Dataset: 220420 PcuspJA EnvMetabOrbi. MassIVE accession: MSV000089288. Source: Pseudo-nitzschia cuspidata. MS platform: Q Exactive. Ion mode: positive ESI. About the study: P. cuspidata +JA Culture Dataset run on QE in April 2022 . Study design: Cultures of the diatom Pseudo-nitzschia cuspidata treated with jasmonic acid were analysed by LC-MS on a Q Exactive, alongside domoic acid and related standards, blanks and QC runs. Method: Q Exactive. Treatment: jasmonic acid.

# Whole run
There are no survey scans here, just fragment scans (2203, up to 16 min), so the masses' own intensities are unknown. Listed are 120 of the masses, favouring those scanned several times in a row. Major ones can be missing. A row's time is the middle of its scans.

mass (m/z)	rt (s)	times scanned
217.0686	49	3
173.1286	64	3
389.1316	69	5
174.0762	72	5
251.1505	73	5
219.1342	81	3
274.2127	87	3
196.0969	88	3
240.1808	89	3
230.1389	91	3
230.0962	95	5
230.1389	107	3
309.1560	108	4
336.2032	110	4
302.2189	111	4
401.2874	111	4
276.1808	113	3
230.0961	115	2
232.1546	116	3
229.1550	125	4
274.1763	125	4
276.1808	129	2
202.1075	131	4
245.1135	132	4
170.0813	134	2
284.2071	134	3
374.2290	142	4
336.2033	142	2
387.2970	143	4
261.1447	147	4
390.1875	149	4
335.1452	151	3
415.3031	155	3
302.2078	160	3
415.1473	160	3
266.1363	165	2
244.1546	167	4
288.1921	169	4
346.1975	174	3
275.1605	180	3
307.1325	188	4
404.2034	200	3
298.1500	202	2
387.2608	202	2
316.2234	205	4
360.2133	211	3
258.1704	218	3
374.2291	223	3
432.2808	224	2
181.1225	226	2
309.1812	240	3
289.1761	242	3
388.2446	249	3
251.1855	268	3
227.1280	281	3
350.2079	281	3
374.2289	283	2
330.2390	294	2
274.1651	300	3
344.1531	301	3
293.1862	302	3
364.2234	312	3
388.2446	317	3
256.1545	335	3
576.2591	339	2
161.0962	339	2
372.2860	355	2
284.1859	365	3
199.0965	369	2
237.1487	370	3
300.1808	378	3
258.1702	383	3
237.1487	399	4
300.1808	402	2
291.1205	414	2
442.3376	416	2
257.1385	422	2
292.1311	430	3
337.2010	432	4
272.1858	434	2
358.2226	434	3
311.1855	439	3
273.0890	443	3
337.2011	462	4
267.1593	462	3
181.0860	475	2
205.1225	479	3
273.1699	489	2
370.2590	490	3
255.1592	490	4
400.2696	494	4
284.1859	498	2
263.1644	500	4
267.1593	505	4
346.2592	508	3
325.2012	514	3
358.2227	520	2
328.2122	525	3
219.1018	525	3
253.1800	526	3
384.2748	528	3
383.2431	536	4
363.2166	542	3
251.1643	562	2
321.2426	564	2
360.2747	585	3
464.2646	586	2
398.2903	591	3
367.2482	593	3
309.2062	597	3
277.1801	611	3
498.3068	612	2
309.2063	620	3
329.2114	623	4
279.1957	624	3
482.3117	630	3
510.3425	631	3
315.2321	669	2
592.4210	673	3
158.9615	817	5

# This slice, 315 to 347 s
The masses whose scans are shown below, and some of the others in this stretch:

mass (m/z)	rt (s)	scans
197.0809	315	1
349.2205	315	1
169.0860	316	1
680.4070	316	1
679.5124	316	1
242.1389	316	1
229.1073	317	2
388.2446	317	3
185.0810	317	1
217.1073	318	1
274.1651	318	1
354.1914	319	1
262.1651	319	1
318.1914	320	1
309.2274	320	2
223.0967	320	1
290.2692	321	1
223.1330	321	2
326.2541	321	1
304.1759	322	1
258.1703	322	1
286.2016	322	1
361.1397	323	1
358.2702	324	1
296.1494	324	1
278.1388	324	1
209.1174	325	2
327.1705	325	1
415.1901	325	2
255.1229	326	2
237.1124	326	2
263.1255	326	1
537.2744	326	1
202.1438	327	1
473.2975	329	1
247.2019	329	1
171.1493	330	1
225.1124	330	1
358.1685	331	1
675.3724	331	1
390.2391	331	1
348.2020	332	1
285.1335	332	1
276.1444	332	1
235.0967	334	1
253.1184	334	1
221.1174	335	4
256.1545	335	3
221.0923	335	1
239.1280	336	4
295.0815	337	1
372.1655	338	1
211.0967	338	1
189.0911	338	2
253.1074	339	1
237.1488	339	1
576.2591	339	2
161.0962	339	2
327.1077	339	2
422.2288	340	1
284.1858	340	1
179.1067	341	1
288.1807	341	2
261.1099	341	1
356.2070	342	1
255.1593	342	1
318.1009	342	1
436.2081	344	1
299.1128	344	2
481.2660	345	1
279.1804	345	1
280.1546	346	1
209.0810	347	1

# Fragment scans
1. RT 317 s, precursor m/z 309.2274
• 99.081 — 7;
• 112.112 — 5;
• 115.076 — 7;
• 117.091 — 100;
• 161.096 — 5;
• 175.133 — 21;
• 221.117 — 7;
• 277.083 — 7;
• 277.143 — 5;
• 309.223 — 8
Best ion formula, uncertain: C15H33O6+. Confidence 0.81.
Possible structures for C15H32O6 [M+H]+ (probability): PPG (5), CC(O)COC(C)COC(C)COC(C)COC(C)CO 0.13; CC(O)COCC(C)OC(C)COCC(C)OC(C)CO 0.03; CC(O)COC(C)COCC(C)OCC(C)OCC(C)O 0.03; other 0.81
Assigned peaks: 175.133 C9H19O3+; 161.096 C11H13O+; 117.091 C6H13O2+; 115.076 C6H11O2+; 99.081 C6H11O+

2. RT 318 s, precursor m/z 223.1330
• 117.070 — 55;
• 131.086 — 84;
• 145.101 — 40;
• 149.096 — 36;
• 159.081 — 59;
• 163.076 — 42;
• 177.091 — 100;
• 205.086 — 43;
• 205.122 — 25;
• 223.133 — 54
Composition C13H19O3+; not identified further. Confidence 1.00.
Assigned peaks: 223.133 C13H19O3+ precursor; 205.122 C13H17O2+ (loss of H2O); 177.091 C11H13O2+ (loss of C2H6O); 163.076 C10H11O2+ (loss of C3H8O); 159.081 C11H11O+; 149.096 C10H13O+ (loss of C3H6O2); 145.101 C11H13+ (loss of C2H6O3); 131.086 C10H11+ (loss of C3H8O3); 117.070 C9H9+

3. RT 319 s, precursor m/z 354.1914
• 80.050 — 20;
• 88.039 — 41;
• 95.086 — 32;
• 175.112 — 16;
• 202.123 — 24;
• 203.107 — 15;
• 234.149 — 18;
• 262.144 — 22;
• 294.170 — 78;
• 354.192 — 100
Likely formula C18H27NO6 ([M+H]+, ion C18H28NO6+). Confidence 0.97.
Possible structures for C18H27NO6 [M+H]+ (probability): COC(=O)CC1C(C(C)=CC=CC(C)C(=O)OC)CNC1C(=O)OC (in silico) 0.14; other 0.86
Assigned peaks: 354.192 C18H28NO6+ precursor; 294.170 C16H24NO4+ (loss of C2H4O2); 262.144 C15H20NO3+ (loss of C3H8O3); 234.149 C14H20NO2+; 203.107 C13H15O2+; 202.123 C13H16NO+; 175.112 C12H15O+; 95.086 C7H11+; 88.039 C3H6NO2+; 80.050 C5H6N+

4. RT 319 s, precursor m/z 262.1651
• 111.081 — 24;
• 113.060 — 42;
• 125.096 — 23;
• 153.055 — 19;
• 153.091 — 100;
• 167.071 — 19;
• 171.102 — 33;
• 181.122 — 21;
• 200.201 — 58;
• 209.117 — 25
Likely formula C12H20O5 ([M+NH4]+, ion C12H24NO5+). Confidence 0.95.
Assigned peaks: 209.117 C12H17O3+ (loss of 2 H2O + NH3); 181.122 C11H17O2+; 171.102 C9H15O3+ (loss of C3H9NO2); 167.071 C9H11O3+; 153.091 C9H13O2+; 125.096 C8H13O+; 113.060 C6H9O2+; 111.081 C7H11O+

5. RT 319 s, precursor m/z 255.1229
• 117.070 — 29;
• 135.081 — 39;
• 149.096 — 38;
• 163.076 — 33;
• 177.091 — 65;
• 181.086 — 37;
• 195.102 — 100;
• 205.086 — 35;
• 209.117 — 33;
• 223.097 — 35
Composition C13H19O5+; not identified further. Confidence 1.00.
Assigned peaks: 223.097 C12H15O4+ (loss of CH4O); 209.117 C12H17O3+ (loss of CH2O2); 205.086 C12H13O3+; 195.102 C11H15O3+ (loss of C2H4O2); 181.086 C10H13O3+ (loss of C3H6O2); 177.091 C11H13O2+ (loss of C2H6O3); 163.076 C10H11O2+ (loss of C3H8O3); 149.096 C10H13O+; 135.081 C9H11O+; 117.070 C9H9+

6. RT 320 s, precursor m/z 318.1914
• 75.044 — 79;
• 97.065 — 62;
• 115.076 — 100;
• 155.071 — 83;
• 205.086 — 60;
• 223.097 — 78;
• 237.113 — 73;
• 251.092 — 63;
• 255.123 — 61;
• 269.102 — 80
Best ion formula, uncertain: C15H28NO6+. Confidence 0.56.
Assigned peaks: 255.123 C13H19O5+; 237.113 C13H17O4+; 223.097 C12H15O4+; 205.086 C12H13O3+; 155.071 C8H11O3+; 115.076 C6H11O2+; 97.065 C6H9O+; 75.044 C3H7O2+

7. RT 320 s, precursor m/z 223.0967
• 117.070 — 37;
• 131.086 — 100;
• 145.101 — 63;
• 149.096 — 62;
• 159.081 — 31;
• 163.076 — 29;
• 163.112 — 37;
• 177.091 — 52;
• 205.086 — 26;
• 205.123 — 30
Composition C12H15O4+; not identified further. May be an in-source fragment. Confidence 1.00.
Assigned peaks: 205.086 C12H13O3+ (loss of H2O); 177.091 C11H13O2+ (loss of CH2O2); 163.076 C10H11O2+ (loss of C2H4O2); 159.081 C11H11O+ (loss of CH2O2 + H2O); 149.096 C10H13O+ (loss of C2H2O3); 145.101 C11H13+ (loss of CH2O4); 131.086 C10H11+ (loss of C2H4O4); 117.070 C9H9+

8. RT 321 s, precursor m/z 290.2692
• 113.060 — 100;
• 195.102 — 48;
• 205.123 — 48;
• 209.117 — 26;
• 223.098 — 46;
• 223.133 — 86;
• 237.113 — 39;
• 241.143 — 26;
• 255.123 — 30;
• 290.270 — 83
Not annotated.

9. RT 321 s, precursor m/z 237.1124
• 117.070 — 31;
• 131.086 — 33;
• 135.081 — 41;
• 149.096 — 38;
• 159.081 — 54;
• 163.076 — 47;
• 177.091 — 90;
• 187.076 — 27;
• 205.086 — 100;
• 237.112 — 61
Composition C13H17O4+; not identified further. Confidence 1.00.
Assigned peaks: 237.112 C13H17O4+ precursor; 205.086 C12H13O3+ (loss of CH4O); 187.076 C12H11O2+; 177.091 C11H13O2+ (loss of C2H4O2); 163.076 C10H11O2+ (loss of C3H6O2); 159.081 C11H11O+ (loss of C2H6O3); 149.096 C10H13O+ (loss of C3H4O3); 135.081 C9H11O+; 131.086 C10H11+; 117.070 C9H9+

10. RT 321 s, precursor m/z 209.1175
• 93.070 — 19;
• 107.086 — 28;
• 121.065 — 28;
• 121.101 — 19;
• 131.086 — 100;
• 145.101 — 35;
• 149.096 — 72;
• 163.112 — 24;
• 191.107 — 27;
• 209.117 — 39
Composition C12H17O3+; not identified further. Confidence 1.00.
Assigned peaks: 209.117 C12H17O3+ precursor; 191.107 C12H15O2+ (loss of H2O); 163.112 C11H15O+ (loss of CH2O2); 149.096 C10H13O+ (loss of C2H4O2); 145.101 C11H13+ (loss of CH2O2 + H2O); 131.086 C10H11+ (loss of C2H6O3); 121.065 C8H9O+ (loss of C4H8O2); 107.086 C8H11+; 93.070 C7H9+

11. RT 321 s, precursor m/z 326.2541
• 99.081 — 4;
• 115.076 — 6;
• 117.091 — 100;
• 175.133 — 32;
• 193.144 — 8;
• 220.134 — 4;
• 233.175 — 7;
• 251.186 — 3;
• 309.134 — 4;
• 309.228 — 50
[M+NH4]+ of C15H32O6; a weak lead is PPG (5), CC(O)COC(C)COC(C)COC(C)COC(C)CO or something close to it. Confidence 0.57. Likely class: Organooxygen compounds.
Possible structures for C15H32O6 [M+NH4]+ (probability): PPG (5), CC(O)COC(C)COC(C)COC(C)COC(C)CO 0.33; OCCCOCCCOCCCOCCCOCCCO 0.22; CC(O)COCC(C)OCC(C)OCC(C)OCC(C)O (in silico) 0.06; CC(O)COC(C)COCC(C)OCC(C)OCC(C)O 0.04; CC(O)COCC(C)OC(C)COCC(C)OC(C)CO 0.03; other 0.32
Assigned peaks: 309.228 C15H33O6+ (loss of NH3); 233.175 C12H25O4+; 193.144 C9H21O4+; 175.133 C9H19O3+; 117.091 C6H13O2+; 115.076 C6H11O2+; 99.081 C6H11O+

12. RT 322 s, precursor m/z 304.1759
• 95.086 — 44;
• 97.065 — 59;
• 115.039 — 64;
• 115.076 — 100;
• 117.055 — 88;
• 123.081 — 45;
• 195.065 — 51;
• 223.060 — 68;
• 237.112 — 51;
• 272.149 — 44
Best ion formula, uncertain: C14H26NO6+. Confidence 0.81.
Assigned peaks: 272.149 C13H22NO5+ (loss of CH4O); 237.112 C13H17O4+; 117.055 C5H9O3+; 115.076 C6H11O2+; 115.039 C5H7O3+; 97.065 C6H9O+; 95.086 C7H11+

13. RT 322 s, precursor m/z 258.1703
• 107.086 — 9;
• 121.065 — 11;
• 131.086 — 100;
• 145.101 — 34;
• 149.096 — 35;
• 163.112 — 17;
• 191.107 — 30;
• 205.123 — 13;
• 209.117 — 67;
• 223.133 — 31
Likely formula C13H20O4 ([M+NH4]+, ion C13H24NO4+). Confidence 1.00.
Assigned peaks: 223.133 C13H19O3+ (loss of H2O + NH3); 209.117 C12H17O3+; 205.123 C13H17O2+ (loss of 2 H2O + NH3); 191.107 C12H15O2+; 163.112 C11H15O+; 149.096 C10H13O+; 145.101 C11H13+; 131.086 C10H11+; 121.065 C8H9O+; 107.086 C8H11+

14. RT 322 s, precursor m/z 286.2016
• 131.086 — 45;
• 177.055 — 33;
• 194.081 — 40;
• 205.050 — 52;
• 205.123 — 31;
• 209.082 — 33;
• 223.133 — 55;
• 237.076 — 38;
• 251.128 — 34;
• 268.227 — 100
Likely formula C15H24O4 ([M+NH4]+, ion C15H28NO4+). Some main peaks are unassigned, so the spectrum may be mixed.

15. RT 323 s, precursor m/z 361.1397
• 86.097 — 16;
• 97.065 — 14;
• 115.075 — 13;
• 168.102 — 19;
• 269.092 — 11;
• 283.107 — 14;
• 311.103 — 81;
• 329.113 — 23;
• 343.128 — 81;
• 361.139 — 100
Likely formula C18H20N2O6 ([M+H]+, ion C18H21N2O6+). Confidence 0.83.
Assigned peaks: 361.139 C18H21N2O6+ precursor; 311.103 C17H15N2O4+; 269.092 C15H13N2O3+ (loss of C3H8O3); 168.102 C9H14NO2+; 115.075 C6H11O2+; 97.065 C6H9O+; 86.097 C5H12N+

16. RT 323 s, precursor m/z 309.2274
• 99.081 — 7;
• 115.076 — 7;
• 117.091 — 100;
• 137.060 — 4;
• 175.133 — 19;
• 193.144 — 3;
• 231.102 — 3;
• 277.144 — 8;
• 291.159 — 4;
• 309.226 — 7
Elutes with scan 11, and the two masses fit one molecule, C15H32O6, as [M+NH4]+ there and [M+H]+ here. That would make the ion C15H33O6+.
Possible structures for C15H32O6 [M+H]+ (probability): PPG (5), CC(O)COC(C)COC(C)COC(C)COC(C)CO 0.19; OCCCOCCCOCCCOCCCOCCCO 0.10; CC(O)COCC(C)OC(C)COCC(C)OC(C)CO 0.08; CC(O)COC(C)COCC(C)OCC(C)OCC(C)O 0.05; CC(O)COCC(C)OCC(C)OCC(C)OCC(C)O (in silico) 0.03; other 0.55
Assigned peaks: 309.226 C15H33O6+ precursor; 175.133 C9H19O3+; 117.091 C6H13O2+; 115.076 C6H11O2+; 99.081 C6H11O+

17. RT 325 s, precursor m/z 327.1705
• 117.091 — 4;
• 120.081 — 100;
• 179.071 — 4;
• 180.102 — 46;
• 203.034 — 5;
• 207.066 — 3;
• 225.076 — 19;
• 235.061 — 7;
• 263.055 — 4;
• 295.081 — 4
[M+H]+ of C19H22N2O3; probably COC(=O)C(Cc1ccccc1)NC(=O)C(N)Cc1ccccc1 or a near isomer. Confidence 0.74.
Assigned peaks: 180.102 C10H14NO2+; 179.071 C10H11O3+; 120.081 C8H10N+

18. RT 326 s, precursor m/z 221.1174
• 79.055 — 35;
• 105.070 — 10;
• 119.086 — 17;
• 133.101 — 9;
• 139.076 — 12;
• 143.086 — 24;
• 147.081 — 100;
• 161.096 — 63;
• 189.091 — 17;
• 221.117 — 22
Composition C13H17O3+; not identified further. Confidence 1.00.
Assigned peaks: 221.117 C13H17O3+ precursor; 189.091 C12H13O2+ (loss of CH4O); 161.096 C11H13O+ (loss of C2H4O2); 147.081 C10H11O+ (loss of C3H6O2); 143.086 C11H11+ (loss of C2H6O3); 139.076 C8H11O2+ (loss of C5H6O); 119.086 C9H11+; 105.070 C8H9+; 79.055 C6H7+

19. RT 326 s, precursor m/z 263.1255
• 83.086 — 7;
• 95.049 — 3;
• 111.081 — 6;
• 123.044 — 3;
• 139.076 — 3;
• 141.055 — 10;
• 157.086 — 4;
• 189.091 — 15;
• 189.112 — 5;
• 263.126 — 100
Appears at about the same time as scan 13, and the two masses fit one molecule, C13H20O4, as [M+NH4]+ there and [M+Na]+ here. That would make the ion C13H20NaO4+.
Assigned peaks: 263.126 C13H20NaO4+ precursor; 189.112 C9H17O4+ (loss of C4H3Na); 189.091 C12H13O2+; 157.086 C8H13O3+; 141.055 C7H9O3+; 139.076 C8H11O2+; 123.044 C7H7O2+; 111.081 C7H11O+; 95.049 C6H7O+; 83.086 C6H11+

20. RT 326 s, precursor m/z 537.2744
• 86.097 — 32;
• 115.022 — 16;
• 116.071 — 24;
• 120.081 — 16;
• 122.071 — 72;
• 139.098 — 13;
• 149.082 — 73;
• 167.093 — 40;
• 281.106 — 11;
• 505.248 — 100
Formula candidates: C26H41N4O6S+, score 0.21. Neutral losses: CH4O to 505.248. Low-mass fragments fit 167.093 C7H11N4O+, 149.082 C7H9N4+, 139.098 C6H11N4+, 122.071 C6H8N3+, 120.081 C8H10N+, 116.071 C5H10NO2+, 86.097 C5H12N+.

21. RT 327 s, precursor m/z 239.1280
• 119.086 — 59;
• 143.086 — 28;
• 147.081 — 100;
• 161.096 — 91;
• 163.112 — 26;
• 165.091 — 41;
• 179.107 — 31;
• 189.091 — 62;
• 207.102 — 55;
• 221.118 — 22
Composition C13H19O4+; not identified further. Confidence 1.00.
Assigned peaks: 221.118 C13H17O3+ (loss of H2O); 207.102 C12H15O3+ (loss of CH4O); 189.091 C12H13O2+; 179.107 C11H15O2+ (loss of C2H4O2); 165.091 C10H13O2+ (loss of C3H6O2); 163.112 C11H15O+ (loss of C2H4O3); 161.096 C11H13O+ (loss of C2H6O3); 147.081 C10H11O+ (loss of C3H8O3); 143.086 C11H11+; 119.086 C9H11+

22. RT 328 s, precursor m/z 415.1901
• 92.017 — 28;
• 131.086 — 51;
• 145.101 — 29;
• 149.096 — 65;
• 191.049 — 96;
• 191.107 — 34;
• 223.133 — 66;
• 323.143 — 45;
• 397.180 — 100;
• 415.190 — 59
Likely formula C19H30N2O6S ([M+H]+, ion C19H31N2O6S+). Confidence 0.84.
Assigned peaks: 415.190 C19H31N2O6S+ precursor; 397.180 C19H29N2O5S+ (loss of H2O); 323.143 C16H23N2O3S+ (loss of C3H8O3); 223.133 C13H19O3+; 191.107 C12H15O2+; 149.096 C10H13O+; 145.101 C11H13+; 131.086 C10H11+; 92.017 C2H6NOS+

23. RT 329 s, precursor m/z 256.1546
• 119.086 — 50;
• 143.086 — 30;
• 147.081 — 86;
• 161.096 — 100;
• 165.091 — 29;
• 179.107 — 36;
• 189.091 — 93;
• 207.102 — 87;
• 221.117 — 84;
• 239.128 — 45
Likely formula C13H18O4 ([M+NH4]+, ion C13H22NO4+). Confidence 0.99.
Possible structures for C13H18O4 [M+NH4]+ (probability): methyl 2-[3-oxo-2-[(E)-4-oxopent-2-enyl]cyclopentyl]acetate, COC(=O)CC1CCC(=O)C1CC=CC(C)=O 0.18; other 0.82
Assigned peaks: 239.128 C13H19O4+ (loss of NH3); 221.117 C13H17O3+ (loss of H2O + NH3); 207.102 C12H15O3+; 189.091 C12H13O2+; 179.107 C11H15O2+ (loss of C2H7NO2); 165.091 C10H13O2+ (loss of C3H9NO2); 161.096 C11H13O+; 147.081 C10H11O+; 143.086 C11H11+; 119.086 C9H11+

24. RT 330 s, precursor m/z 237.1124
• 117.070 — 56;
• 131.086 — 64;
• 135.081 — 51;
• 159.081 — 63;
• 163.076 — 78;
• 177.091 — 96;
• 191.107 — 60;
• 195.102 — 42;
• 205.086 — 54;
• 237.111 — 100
Composition C13H17O4+; not identified further. Confidence 1.00.
Assigned peaks: 237.111 C13H17O4+ precursor; 205.086 C12H13O3+ (loss of CH4O); 195.102 C11H15O3+ (loss of C2H2O); 191.107 C12H15O2+ (loss of CH2O2); 177.091 C11H13O2+ (loss of C2H4O2); 163.076 C10H11O2+ (loss of C3H6O2); 159.081 C11H11O+ (loss of C2H6O3); 135.081 C9H11O+; 131.086 C10H11+; 117.070 C9H9+

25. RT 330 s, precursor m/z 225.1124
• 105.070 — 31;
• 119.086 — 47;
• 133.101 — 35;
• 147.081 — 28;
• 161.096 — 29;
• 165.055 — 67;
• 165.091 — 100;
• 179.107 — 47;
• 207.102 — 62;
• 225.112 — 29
Composition C12H17O4+; not identified further. Confidence 1.00.
Assigned peaks: 225.112 C12H17O4+ precursor; 207.102 C12H15O3+ (loss of H2O); 179.107 C11H15O2+ (loss of CH2O2); 165.091 C10H13O2+ (loss of C2H4O2); 165.055 C9H9O3+ (loss of C3H8O); 161.096 C11H13O+ (loss of CH2O2 + H2O); 147.081 C10H11O+ (loss of C2H6O3); 119.086 C9H11+; 105.070 C8H9+

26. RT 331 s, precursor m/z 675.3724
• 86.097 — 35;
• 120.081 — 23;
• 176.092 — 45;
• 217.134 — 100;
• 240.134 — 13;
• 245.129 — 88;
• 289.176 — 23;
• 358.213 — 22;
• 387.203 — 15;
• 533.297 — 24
Low-mass fragments fit 120.081 C8H10N+, 86.097 C5H12N+.

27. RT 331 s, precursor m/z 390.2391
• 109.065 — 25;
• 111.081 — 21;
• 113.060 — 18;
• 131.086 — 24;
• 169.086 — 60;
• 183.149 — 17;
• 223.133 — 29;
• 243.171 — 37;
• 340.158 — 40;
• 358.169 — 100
Low-mass fragments fit 169.086 C9H13O3+, 131.086 C10H11+, 113.060 C6H9O2+, 111.081 C7H11O+, 109.065 C7H9O+.

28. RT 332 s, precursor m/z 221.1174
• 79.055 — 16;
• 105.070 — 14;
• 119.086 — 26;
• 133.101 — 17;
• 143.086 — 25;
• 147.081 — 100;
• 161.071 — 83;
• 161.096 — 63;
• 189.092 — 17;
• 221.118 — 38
Composition C13H17O3+; not identified further. Confidence 1.00.
Assigned peaks: 221.118 C13H17O3+ precursor; 189.092 C12H13O2+ (loss of CH4O); 161.096 C11H13O+ (loss of C2H4O2); 147.081 C10H11O+ (loss of C3H6O2); 143.086 C11H11+ (loss of C2H6O3); 119.086 C9H11+; 105.070 C8H9+; 79.055 C6H7+

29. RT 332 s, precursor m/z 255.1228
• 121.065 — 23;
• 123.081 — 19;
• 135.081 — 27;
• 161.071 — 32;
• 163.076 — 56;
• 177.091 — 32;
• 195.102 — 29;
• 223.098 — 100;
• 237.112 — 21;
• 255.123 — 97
Likely formula C13H18O5 ([M+H]+, ion C13H19O5+). Confidence 0.86.
Assigned peaks: 255.123 C13H19O5+ precursor; 237.112 C13H17O4+ (loss of H2O); 223.098 C12H15O4+ (loss of CH4O); 195.102 C11H15O3+ (loss of C2H4O2); 177.091 C11H13O2+ (loss of C2H6O3); 163.076 C10H11O2+ (loss of C3H8O3); 135.081 C9H11O+; 121.065 C8H9O+

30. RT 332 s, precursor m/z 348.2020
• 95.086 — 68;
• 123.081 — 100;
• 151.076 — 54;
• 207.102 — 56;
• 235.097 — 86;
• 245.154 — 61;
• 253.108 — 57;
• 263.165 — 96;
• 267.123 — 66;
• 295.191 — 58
Best ion formula, uncertain: C16H30NO7+. The call may need more than this one scan. Confidence 0.52.
Assigned peaks: 267.123 C14H19O5+; 253.108 C13H17O5+; 235.097 C13H15O4+; 151.076 C9H11O2+; 95.086 C7H11+

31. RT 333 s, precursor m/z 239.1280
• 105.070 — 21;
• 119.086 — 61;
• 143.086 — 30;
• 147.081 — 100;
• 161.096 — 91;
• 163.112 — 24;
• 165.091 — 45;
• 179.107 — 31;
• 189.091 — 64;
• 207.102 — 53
Composition C13H19O4+; not identified further. Confidence 1.00.
Assigned peaks: 207.102 C12H15O3+ (loss of CH4O); 189.091 C12H13O2+; 179.107 C11H15O2+ (loss of C2H4O2); 165.091 C10H13O2+ (loss of C3H6O2); 163.112 C11H15O+ (loss of C2H4O3); 161.096 C11H13O+ (loss of C2H6O3); 147.081 C10H11O+ (loss of C3H8O3); 143.086 C11H11+; 119.086 C9H11+; 105.070 C8H9+

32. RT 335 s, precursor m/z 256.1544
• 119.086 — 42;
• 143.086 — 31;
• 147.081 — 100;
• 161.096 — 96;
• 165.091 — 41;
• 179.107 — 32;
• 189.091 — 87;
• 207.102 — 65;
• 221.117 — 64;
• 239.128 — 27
Composition C13H22NO4+; not identified further. Confidence 1.00.
Assigned peaks: 239.128 C13H19O4+ (loss of NH3); 221.117 C13H17O3+ (loss of H2O + NH3); 207.102 C12H15O3+; 189.091 C12H13O2+; 179.107 C11H15O2+ (loss of C2H7NO2); 165.091 C10H13O2+ (loss of C3H9NO2); 161.096 C11H13O+; 147.081 C10H11O+; 143.086 C11H11+; 119.086 C9H11+

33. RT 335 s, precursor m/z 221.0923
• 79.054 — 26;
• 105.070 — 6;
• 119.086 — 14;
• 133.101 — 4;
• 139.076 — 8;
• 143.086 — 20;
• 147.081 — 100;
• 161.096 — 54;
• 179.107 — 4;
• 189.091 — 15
Likely formula C11H12N2O3 ([M+H]+, ion C11H13N2O3+). Confidence 0.82.
Assigned peaks: 147.081 C10H11O+ (loss of CH2N2O2); 139.076 C8H11O2+ (loss of C3H2N2O); 119.086 C9H11+; 105.070 C8H9+; 79.054 C6H7+

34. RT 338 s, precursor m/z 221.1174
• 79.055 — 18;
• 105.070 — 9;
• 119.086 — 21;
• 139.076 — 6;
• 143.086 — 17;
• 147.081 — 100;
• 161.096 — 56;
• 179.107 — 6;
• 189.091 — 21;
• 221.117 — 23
Composition C13H17O3+; not identified further. Confidence 1.00.
Assigned peaks: 221.117 C13H17O3+ precursor; 189.091 C12H13O2+ (loss of CH4O); 179.107 C11H15O2+ (loss of C2H2O); 161.096 C11H13O+ (loss of C2H4O2); 147.081 C10H11O+ (loss of C3H6O2); 143.086 C11H11+ (loss of C2H6O3); 139.076 C8H11O2+ (loss of C5H6O); 119.086 C9H11+; 105.070 C8H9+; 79.055 C6H7+

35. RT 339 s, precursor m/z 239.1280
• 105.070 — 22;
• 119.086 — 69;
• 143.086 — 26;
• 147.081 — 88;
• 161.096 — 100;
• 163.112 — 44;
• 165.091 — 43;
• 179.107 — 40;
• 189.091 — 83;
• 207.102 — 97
Composition C13H19O4+; not identified further. Confidence 1.00.
Assigned peaks: 207.102 C12H15O3+ (loss of CH4O); 189.091 C12H13O2+; 179.107 C11H15O2+ (loss of C2H4O2); 165.091 C10H13O2+ (loss of C3H6O2); 163.112 C11H15O+ (loss of C2H4O3); 161.096 C11H13O+ (loss of C2H6O3); 147.081 C10H11O+ (loss of C3H8O3); 143.086 C11H11+; 119.086 C9H11+; 105.070 C8H9+

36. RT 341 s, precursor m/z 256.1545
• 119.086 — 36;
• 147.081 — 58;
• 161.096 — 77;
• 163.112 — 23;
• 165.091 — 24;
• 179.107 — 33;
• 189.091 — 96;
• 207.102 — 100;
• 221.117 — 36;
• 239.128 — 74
Likely formula C13H18O4 ([M+NH4]+, ion C13H22NO4+). Confidence 0.99.
Possible structures for C13H18O4 [M+NH4]+ (probability): methyl 2-[3-oxo-2-[(E)-4-oxopent-2-enyl]cyclopentyl]acetate, COC(=O)CC1CCC(=O)C1CC=CC(C)=O 0.18; other 0.82
Assigned peaks: 239.128 C13H19O4+ (loss of NH3); 221.117 C13H17O3+ (loss of H2O + NH3); 207.102 C12H15O3+; 189.091 C12H13O2+; 179.107 C11H15O2+ (loss of C2H7NO2); 165.091 C10H13O2+ (loss of C3H9NO2); 163.112 C11H15O+ (loss of C2H7NO3); 161.096 C11H13O+; 147.081 C10H11O+; 119.086 C9H11+

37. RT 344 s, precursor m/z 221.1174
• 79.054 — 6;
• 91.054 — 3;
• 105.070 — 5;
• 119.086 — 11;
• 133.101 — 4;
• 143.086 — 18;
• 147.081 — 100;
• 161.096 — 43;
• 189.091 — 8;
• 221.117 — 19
Composition C13H17O3+; not identified further. Confidence 1.00.
Assigned peaks: 221.117 C13H17O3+ precursor; 189.091 C12H13O2+ (loss of CH4O); 161.096 C11H13O+ (loss of C2H4O2); 147.081 C10H11O+ (loss of C3H6O2); 143.086 C11H11+ (loss of C2H6O3); 119.086 C9H11+; 105.070 C8H9+; 79.054 C6H7+

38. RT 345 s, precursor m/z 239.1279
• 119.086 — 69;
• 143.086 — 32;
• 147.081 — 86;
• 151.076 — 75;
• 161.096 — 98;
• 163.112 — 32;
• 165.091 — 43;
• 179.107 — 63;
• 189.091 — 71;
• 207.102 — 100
Composition C13H19O4+; not identified further. Confidence 1.00.
Assigned peaks: 207.102 C12H15O3+ (loss of CH4O); 189.091 C12H13O2+; 179.107 C11H15O2+ (loss of C2H4O2); 165.091 C10H13O2+ (loss of C3H6O2); 163.112 C11H15O+ (loss of C2H4O3); 161.096 C11H13O+ (loss of C2H6O3); 151.076 C9H11O2+ (loss of C4H8O2); 147.081 C10H11O+ (loss of C3H8O3); 143.086 C11H11+; 119.086 C9H11+

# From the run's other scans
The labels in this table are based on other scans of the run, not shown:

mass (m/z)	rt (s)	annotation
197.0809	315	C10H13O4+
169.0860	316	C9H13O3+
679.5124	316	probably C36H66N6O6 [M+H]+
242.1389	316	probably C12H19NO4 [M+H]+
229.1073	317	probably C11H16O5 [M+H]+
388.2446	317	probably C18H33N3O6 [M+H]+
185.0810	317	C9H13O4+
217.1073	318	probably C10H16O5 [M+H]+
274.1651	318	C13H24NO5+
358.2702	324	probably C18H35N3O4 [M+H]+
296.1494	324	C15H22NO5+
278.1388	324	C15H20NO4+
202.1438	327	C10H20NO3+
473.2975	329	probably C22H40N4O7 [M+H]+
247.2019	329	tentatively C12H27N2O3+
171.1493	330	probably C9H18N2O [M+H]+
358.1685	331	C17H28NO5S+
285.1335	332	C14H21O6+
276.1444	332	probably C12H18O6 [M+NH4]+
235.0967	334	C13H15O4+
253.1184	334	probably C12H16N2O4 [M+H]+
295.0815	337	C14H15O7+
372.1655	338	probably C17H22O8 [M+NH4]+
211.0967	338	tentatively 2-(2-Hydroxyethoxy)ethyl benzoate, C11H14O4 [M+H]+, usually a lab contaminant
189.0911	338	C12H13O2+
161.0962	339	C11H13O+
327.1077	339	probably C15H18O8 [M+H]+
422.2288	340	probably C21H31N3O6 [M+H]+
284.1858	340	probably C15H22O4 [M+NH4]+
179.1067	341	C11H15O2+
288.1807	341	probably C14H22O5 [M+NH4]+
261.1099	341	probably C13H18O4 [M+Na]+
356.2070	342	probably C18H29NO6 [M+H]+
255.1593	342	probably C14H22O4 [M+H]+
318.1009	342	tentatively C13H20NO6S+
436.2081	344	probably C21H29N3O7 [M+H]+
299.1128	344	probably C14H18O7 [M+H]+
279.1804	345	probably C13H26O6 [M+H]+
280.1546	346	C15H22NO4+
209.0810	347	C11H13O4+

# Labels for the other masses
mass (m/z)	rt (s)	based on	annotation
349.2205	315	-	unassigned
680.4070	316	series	likely an ethoxylated polymer, in a series 44.026 Da apart in neutral mass
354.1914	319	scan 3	probably C18H27NO6 [M+H]+
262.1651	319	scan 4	probably C12H20O5 [M+NH4]+
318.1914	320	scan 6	tentatively C15H28NO6+
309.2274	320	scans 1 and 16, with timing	probably [M+H]+ of the molecule that gives 326.2541 (tentatively PPG (5) or an isomer), usually a lab contaminant
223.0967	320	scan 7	C12H15O4+
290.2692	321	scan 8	unassigned
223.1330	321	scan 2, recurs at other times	C13H19O3+ (perhaps background, or a peak's tail)
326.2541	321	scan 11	tentatively PPG (5) or an isomer, C15H32O6 [M+NH4]+, usually a lab contaminant
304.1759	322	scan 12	tentatively C14H26NO6+
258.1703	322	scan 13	probably C13H20O4 [M+NH4]+
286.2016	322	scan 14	probably C15H24O4 [M+NH4]+ (the spectrum may be mixed)
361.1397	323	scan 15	probably C18H20N2O6 [M+H]+
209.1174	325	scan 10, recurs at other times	C12H17O3+ (perhaps background, or a peak's tail)
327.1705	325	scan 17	likely COC(=O)C(Cc1ccccc1)NC(=O)C(N)Cc1ccccc1 or an isomer, C19H22N2O3 [M+H]+
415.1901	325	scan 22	probably C19H30N2O6S [M+H]+
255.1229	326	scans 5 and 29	probably C13H18O5 [M+H]+
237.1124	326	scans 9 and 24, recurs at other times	C13H17O4+ (perhaps background, or a peak's tail)
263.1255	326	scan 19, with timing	probably [M+Na]+ of the molecule that gives 258.1703 (C13H20O4)
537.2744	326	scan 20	unassigned
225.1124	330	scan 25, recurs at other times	C12H17O4+ (perhaps background, or a peak's tail)
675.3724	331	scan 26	unassigned
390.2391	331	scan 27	unassigned
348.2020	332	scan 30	tentatively C16H30NO7+
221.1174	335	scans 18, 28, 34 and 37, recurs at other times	C13H17O3+ (perhaps background, or a peak's tail)
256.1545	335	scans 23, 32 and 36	probably C13H18O4 [M+NH4]+
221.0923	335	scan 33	probably C11H12N2O3 [M+H]+
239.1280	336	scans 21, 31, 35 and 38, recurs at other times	C13H19O4+ (perhaps background, or a peak's tail)
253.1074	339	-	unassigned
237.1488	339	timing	probably [M+H-H2O]+ of the molecule that gives 255.1593 (C14H22O4)
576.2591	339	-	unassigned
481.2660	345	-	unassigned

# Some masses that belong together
- At 321 s, 2 masses probably come from one molecule, tentatively PPG (5) or an isomer (C15H32O6), usually a lab contaminant: 326.2541 [M+NH4]+ and 309.2274 [M+H]+.
- At 322 s, 2 masses probably come from one molecule, C13H20O4: 258.1703 [M+NH4]+ and 263.1255 [M+Na]+.
- At 342 s, 2 masses probably come from one molecule, C14H22O4: 255.1593 [M+H]+ and 237.1488 [M+H-H2O]+.